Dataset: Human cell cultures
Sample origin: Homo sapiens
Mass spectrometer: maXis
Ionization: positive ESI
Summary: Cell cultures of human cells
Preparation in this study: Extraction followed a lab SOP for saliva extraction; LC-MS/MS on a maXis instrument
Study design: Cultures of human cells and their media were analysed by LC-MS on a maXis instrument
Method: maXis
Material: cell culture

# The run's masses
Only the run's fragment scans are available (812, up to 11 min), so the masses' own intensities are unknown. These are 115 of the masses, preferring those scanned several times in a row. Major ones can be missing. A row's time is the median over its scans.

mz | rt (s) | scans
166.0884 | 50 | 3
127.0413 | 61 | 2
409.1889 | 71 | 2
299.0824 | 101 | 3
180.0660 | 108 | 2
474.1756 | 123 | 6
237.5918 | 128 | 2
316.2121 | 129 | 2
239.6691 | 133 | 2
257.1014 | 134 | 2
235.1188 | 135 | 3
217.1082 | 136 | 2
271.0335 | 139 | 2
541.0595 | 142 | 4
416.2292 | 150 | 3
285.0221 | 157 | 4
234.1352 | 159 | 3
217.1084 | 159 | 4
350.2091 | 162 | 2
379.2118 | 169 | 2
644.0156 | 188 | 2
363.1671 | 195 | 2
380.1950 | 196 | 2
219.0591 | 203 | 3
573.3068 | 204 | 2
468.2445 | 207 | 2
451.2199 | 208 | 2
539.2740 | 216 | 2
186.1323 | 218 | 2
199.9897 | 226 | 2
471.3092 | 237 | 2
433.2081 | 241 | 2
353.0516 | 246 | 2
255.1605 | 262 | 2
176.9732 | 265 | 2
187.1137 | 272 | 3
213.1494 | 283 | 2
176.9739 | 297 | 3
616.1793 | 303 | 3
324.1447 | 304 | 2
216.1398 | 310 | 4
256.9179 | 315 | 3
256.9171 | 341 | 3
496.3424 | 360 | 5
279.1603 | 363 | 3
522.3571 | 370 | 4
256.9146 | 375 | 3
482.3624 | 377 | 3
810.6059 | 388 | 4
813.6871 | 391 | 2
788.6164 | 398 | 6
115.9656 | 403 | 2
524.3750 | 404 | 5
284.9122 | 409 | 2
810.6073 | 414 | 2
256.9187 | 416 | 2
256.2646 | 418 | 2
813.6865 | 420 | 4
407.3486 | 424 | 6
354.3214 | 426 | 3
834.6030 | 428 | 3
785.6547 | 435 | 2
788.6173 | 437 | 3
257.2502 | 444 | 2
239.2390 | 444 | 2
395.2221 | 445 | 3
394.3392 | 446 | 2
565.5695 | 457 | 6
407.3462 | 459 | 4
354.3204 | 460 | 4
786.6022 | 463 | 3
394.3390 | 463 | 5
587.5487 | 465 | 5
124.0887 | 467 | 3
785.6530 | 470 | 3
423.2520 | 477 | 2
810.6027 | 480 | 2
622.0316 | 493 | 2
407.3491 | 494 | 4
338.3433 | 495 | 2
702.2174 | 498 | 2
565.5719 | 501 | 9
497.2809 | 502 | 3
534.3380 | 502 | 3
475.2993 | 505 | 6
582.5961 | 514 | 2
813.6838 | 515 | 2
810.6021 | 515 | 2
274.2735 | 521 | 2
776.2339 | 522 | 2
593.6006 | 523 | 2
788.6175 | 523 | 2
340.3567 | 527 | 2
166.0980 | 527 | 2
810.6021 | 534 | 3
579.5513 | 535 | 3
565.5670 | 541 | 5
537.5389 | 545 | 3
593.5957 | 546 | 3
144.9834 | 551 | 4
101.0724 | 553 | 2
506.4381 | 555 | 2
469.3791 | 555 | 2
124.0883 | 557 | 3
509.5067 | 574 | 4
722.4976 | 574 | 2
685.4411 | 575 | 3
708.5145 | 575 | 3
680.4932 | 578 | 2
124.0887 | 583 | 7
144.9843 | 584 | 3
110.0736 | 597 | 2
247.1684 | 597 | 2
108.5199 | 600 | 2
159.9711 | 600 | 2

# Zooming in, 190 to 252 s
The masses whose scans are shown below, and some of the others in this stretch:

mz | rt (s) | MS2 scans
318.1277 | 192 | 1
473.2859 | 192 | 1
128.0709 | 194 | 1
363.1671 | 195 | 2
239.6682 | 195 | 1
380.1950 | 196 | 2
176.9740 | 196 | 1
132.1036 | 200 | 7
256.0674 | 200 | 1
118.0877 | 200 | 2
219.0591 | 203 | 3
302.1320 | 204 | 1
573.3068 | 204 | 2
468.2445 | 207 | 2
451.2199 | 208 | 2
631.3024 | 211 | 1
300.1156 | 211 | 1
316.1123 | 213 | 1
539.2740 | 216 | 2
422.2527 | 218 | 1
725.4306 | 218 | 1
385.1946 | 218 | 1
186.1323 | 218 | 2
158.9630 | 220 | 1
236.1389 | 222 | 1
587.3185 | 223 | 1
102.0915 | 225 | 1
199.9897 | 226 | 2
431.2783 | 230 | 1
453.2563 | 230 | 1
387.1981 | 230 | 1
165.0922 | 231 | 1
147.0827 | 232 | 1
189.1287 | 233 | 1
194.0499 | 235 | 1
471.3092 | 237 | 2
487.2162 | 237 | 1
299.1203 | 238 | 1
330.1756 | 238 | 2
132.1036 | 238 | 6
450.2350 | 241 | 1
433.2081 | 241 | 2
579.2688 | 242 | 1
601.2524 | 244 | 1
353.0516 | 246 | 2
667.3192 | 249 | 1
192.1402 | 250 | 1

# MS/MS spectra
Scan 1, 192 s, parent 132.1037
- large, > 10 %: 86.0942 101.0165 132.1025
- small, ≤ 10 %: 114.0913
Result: Likely formula C6H13NO2 ([M+H]+, ion C6H14NO2+).

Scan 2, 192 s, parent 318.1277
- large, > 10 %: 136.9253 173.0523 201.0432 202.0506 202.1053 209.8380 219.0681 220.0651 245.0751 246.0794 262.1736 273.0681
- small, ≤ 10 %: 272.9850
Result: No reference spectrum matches. Tentative formulas, best first: C16H17FN3O3+ 0.54. Top candidate: [M+H]+ of C16H16FN3O3. If C16H17FN3O3+: peaks explained: 273.0681 C14H10FN2O3+, 245.0751 C13H10FN2O2+, 202.1053 C13H13FN+, 202.0506 C11H8NO3+, 173.0523 C10H6FN2+. Losses from the precursor: C2H7N to 273.0681.

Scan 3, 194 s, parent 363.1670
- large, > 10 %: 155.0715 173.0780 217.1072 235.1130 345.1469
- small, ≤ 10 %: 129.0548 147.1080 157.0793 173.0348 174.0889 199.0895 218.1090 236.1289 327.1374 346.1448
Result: [M+H]+ of C16H26O9; best candidate, uncertain: O=C(O)CCCCC(=O)OCCOCCOC(=O)CCCCC(=O)O. A better scan would help confirm this. (p = 0.52).
Peaks:
217.1072 = C10H17O5+
155.0715 = C8H11O3+
129.0548 = C6H9O3+
Ranked candidates for C16H26O9 [M+H]+:
O=C(O)CCCCC(=O)OCCOCCOC(=O)CCCCC(=O)O (0.52)
other (0.48)

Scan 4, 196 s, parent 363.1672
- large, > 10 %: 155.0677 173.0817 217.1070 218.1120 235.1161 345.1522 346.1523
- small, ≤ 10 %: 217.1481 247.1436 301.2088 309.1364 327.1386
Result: [M+H]+ of C16H26O9; best candidate, uncertain: O=C(O)CCCCC(=O)OCCOCCOC(=O)CCCCC(=O)O. A better scan would help confirm this. (p = 0.52).
Peaks:
345.1522 = C16H25O8+ loss of H2O
309.1364 = C16H21O6+ loss of 3 H2O
235.1161 = C10H19O6+
217.1070 = C10H17O5+
173.0817 = C8H13O4+
Ranked candidates for C16H26O9 [M+H]+:
O=C(O)CCCCC(=O)OCCOCCOC(=O)CCCCC(=O)O (0.52)
other (0.48)

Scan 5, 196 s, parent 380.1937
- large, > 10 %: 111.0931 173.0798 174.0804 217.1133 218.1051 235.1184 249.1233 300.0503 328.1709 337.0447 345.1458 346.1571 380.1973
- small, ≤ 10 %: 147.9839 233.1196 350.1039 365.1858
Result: Comes out with scan 3, and together they fit one molecule, C16H26O9, as [M+H]+ there and [M+NH4]+ here. So this ion is probably C16H30NO9+.

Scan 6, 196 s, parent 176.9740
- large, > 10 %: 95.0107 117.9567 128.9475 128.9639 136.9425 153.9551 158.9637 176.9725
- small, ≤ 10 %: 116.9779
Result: Likely inorganic or metal-containing ion. A better scan would help confirm this. (p = 0.76)

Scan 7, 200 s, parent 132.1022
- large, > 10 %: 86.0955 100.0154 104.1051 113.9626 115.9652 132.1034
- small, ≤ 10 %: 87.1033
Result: Likely formula C6H13NO2 ([M+H]+, ion C6H14NO2+).

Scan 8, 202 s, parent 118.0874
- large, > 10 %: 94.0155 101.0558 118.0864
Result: The ion is C5H12NO2+.

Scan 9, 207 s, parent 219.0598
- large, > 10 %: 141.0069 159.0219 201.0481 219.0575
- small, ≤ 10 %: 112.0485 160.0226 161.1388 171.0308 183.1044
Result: Tentative composition C11H8FN2O2+. A better scan would help confirm this.

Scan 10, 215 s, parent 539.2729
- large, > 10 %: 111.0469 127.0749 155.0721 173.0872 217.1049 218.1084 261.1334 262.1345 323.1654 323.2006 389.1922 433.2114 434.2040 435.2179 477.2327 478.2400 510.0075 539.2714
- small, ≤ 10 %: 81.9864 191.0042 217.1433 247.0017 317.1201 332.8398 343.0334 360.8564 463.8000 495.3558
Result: Likely formula C24H42O13 ([M+H]+, ion C24H43O13+). (p = 0.90). Likely class: Carboxylic acids and derivatives. A better scan would help confirm this.
Peaks:
539.2714 = precursor
477.2327 = C22H37O11+ loss of C2H6O2
433.2114 = C20H33O10+
261.1334 = C12H21O6+
217.1433 = C11H21O4+
155.0721 = C8H11O3+
127.0749 = C7H11O2+
Ranked candidates for C24H42O13 [M+H]+:
O=C(CCCCC(=O)OCCOCCOC(=O)CCCCC(=O)OCCOCCO)OCCOCCO (in silico) (0.11)
other (0.89)

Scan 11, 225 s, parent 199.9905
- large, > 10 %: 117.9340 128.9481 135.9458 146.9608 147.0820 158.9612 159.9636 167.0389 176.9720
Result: Likely inorganic or metal-containing ion. (p = 0.80)

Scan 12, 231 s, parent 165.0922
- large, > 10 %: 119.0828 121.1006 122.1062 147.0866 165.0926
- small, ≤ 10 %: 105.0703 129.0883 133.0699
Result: Likely formula C10H12O2 ([M+H]+, ion C10H13O2+).

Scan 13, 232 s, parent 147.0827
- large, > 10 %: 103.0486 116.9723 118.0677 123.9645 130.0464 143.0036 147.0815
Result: Tentative composition C10H11O+. This ion alone may not settle the call. Some main peaks are unassigned, so the spectrum may be mixed.

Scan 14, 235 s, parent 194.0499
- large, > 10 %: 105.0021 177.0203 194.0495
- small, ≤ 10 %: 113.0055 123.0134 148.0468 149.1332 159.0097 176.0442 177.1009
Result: Tentative composition C6H12NO4S+. A better scan would help confirm this.

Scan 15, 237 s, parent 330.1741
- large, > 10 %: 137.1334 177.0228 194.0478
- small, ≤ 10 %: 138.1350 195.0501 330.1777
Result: Likely formula C16H27NO4S ([M+H]+, ion C16H28NO4S+). (p = 0.78).
Peaks:
330.1777 = precursor
194.0478 = C6H12NO4S+
177.0228 = C6H9O4S+
137.1334 = C10H17+
Ranked candidates for C16H27NO4S [M+H]+:
CC1(C)C2CCC1(C)C(OC(=O)CCSCC(N)C(=O)O)C2 (in silico) (0.15)
other (0.85)

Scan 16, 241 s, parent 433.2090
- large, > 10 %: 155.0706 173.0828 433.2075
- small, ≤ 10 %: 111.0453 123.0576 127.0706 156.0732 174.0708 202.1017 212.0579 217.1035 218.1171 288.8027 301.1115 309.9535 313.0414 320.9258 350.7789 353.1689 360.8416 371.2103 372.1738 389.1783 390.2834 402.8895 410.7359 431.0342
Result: [M+H]+ of C20H32O10; best candidate, uncertain: 1,4,7,14,17,20-hexaoxacyclohexacosane-8,13,21,26-tetrone, O=C1CCCCC(=O)OCCOCCOC(=O)CCCCC(=O)OCCOCCO1. A better scan would help confirm this. (p = 0.60).
Peaks:
433.2075 = precursor
389.1783 = C18H29O9+ loss of C2H4O
371.2103 = C19H31O7+ loss of CH2O3
217.1035 = C17H13+
173.0828 = C8H13O4+
155.0706 = C8H11O3+
111.0453 = C6H7O2+
Ranked candidates for C20H32O10 [M+H]+:
1,4,7,14,17,20-hexaoxacyclohexacosane-8,13,21,26-tetrone, O=C1CCCCC(=O)OCCOCCOC(=O)CCCCC(=O)OCCOCCO1 (0.60)
other (0.40)

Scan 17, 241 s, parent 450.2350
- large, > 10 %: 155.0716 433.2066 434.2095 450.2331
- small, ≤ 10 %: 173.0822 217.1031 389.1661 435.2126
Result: Appears at about the same time as scan 16, and the two masses fit one molecule, C20H32O10, as [M+H]+ there and [M+NH4]+ here. [M+NH4]+ of C20H32O10; best candidate, uncertain: 1,4,7,14,17,20-hexaoxacyclohexacosane-8,13,21,26-tetrone, O=C1CCCCC(=O)OCCOCCOC(=O)CCCCC(=O)OCCOCCO1. (p = 0.70).
Peaks:
450.2331 = precursor
433.2066 = C20H33O10+ loss of NH3
217.1031 = C17H13+
173.0822 = C8H13O4+
155.0716 = C8H11O3+
Ranked candidates for C20H32O10 [M+NH4]+:
1,4,7,14,17,20-hexaoxacyclohexacosane-8,13,21,26-tetrone, O=C1CCCCC(=O)OCCOCCOC(=O)CCCCC(=O)OCCOCCO1 (0.70)
other (0.30)

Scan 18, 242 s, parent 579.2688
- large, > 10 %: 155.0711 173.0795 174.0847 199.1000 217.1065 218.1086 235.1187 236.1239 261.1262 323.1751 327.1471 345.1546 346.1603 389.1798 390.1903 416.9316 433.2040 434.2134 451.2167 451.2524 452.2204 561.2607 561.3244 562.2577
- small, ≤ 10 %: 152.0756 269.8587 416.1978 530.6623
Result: Tentative composition C26H43O14+. A better scan would help confirm this. (p = 0.70).
Peaks:
561.2607 = C26H41O13+ loss of H2O
451.2524 = C21H39O10+
451.2167 = C20H35O11+
433.2040 = C20H33O10+
389.1798 = C18H29O9+
345.1546 = C16H25O8+
327.1471 = C16H23O7+
323.1751 = C14H27O8+
261.1262 = C19H17O+
235.1187 = C10H19O6+
217.1065 = C10H17O5+
155.0711 = C8H11O3+
Ranked candidates for C26H42O14 [M+H]+:
O=C(O)CCCCC(=O)OCCOCCOC(=O)CCCCC(=O)OCCOCCOC(=O)CCCCC(=O)O (in silico) (0.11)
other (0.89)

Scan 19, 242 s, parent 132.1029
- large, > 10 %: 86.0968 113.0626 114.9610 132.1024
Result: Likely formula C6H13NO2 ([M+H]+, ion C6H14NO2+). (p = 0.93).
Peaks:
132.1024 = precursor
86.0968 = C5H12N+ loss of CH2O2

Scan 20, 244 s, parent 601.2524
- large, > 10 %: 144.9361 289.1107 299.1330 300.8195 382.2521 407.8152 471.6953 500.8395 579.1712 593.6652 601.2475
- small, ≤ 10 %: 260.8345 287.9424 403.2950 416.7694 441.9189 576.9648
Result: Tentative composition C26H42NaO14+. This ion alone may not settle the call.

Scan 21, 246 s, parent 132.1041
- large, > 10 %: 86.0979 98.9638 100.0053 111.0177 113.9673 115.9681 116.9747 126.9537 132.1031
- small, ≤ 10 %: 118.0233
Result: The ion is C6H14NO2+. A better scan would help confirm this.

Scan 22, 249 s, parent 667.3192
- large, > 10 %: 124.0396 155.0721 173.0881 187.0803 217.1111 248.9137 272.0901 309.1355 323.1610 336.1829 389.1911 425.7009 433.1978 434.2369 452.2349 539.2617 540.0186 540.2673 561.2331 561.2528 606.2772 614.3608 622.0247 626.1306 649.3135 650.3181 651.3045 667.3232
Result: Tentative composition C30H51O16+. A better scan would help confirm this.

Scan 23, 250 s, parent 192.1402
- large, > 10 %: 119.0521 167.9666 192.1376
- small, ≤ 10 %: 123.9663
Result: Tentative composition C12H18NO+.

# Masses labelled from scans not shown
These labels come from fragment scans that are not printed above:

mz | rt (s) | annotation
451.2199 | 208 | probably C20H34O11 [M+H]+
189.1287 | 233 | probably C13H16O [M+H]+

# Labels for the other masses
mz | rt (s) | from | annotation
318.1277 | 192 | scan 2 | not assigned
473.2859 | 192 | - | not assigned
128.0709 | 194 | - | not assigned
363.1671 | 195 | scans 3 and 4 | tentatively O=C(O)CCCCC(=O)OCCOCCOC(=O)CCCCC(=O)O, C16H26O9 [M+H]+, usually a lab contaminant
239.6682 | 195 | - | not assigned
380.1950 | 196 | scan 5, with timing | probably [M+NH4]+ of the molecule that gives 363.1671 (tentatively O=C(O)CCCCC(=O)OCCOCCOC(=O)CCCCC(=O)O), usually a lab contaminant
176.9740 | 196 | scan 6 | probably an inorganic or metal-containing ion
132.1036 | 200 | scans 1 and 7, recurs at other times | probably C6H13NO2 [M+H]+ (perhaps background, or a peak's tail)
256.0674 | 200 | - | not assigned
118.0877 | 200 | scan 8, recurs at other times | probably C5H12NO2+ (perhaps background, or a peak's tail)
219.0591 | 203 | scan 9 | tentatively C11H8FN2O2+
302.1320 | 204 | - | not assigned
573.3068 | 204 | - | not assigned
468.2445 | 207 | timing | probably [M+NH4]+ of the molecule that gives 451.2199 (C20H34O11)
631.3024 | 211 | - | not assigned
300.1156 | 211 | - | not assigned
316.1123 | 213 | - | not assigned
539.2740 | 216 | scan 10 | probably C24H42O13 [M+H]+
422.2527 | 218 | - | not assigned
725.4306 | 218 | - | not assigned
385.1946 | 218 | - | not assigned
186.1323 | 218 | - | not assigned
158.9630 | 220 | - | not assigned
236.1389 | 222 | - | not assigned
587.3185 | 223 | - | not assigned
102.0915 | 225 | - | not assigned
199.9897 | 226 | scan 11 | probably an inorganic or metal-containing ion
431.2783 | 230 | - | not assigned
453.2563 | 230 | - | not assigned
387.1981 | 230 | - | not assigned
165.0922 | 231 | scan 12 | probably C10H12O2 [M+H]+
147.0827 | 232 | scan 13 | tentatively C10H11O+ (the spectrum may be mixed)
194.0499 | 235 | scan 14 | tentatively C6H12NO4S+
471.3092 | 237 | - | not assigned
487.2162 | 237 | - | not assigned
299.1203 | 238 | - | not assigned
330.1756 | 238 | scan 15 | probably C16H27NO4S [M+H]+
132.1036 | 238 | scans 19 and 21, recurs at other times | probably C6H13NO2 [M+H]+ (perhaps background, or a peak's tail)
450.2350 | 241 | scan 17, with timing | probably [M+NH4]+ of the molecule that gives 433.2081 (C20H32O10), usually a lab contaminant
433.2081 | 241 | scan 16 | tentatively 1,4,7,14,17,20-hexaoxacyclohexacosane-8,13,21,26-tetrone, C20H32O10 [M+H]+, usually a lab contaminant
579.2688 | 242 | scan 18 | tentatively C26H43O14+
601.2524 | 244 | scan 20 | tentatively C26H42NaO14+
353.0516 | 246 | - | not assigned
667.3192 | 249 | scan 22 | tentatively C30H51O16+
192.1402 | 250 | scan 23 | tentatively C12H18NO+

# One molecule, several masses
- At 195 s, 2 masses probably come from one molecule, tentatively O=C(O)CCCCC(=O)OCCOCCOC(=O)CCCCC(=O)O (C16H26O9), usually a lab contaminant: 363.1671 [M+H]+ and 380.1950 [M+NH4]+.
- At 208 s, 2 masses probably come from one molecule, C20H34O11: 451.2199 [M+H]+ and 468.2445 [M+NH4]+.
- At 241 s, 2 masses probably come from one molecule, tentatively 1,4,7,14,17,20-hexaoxacyclohexacosane-8,13,21,26-tetrone (C20H32O10), usually a lab contaminant: 433.2081 [M+H]+ and 450.2350 [M+NH4]+.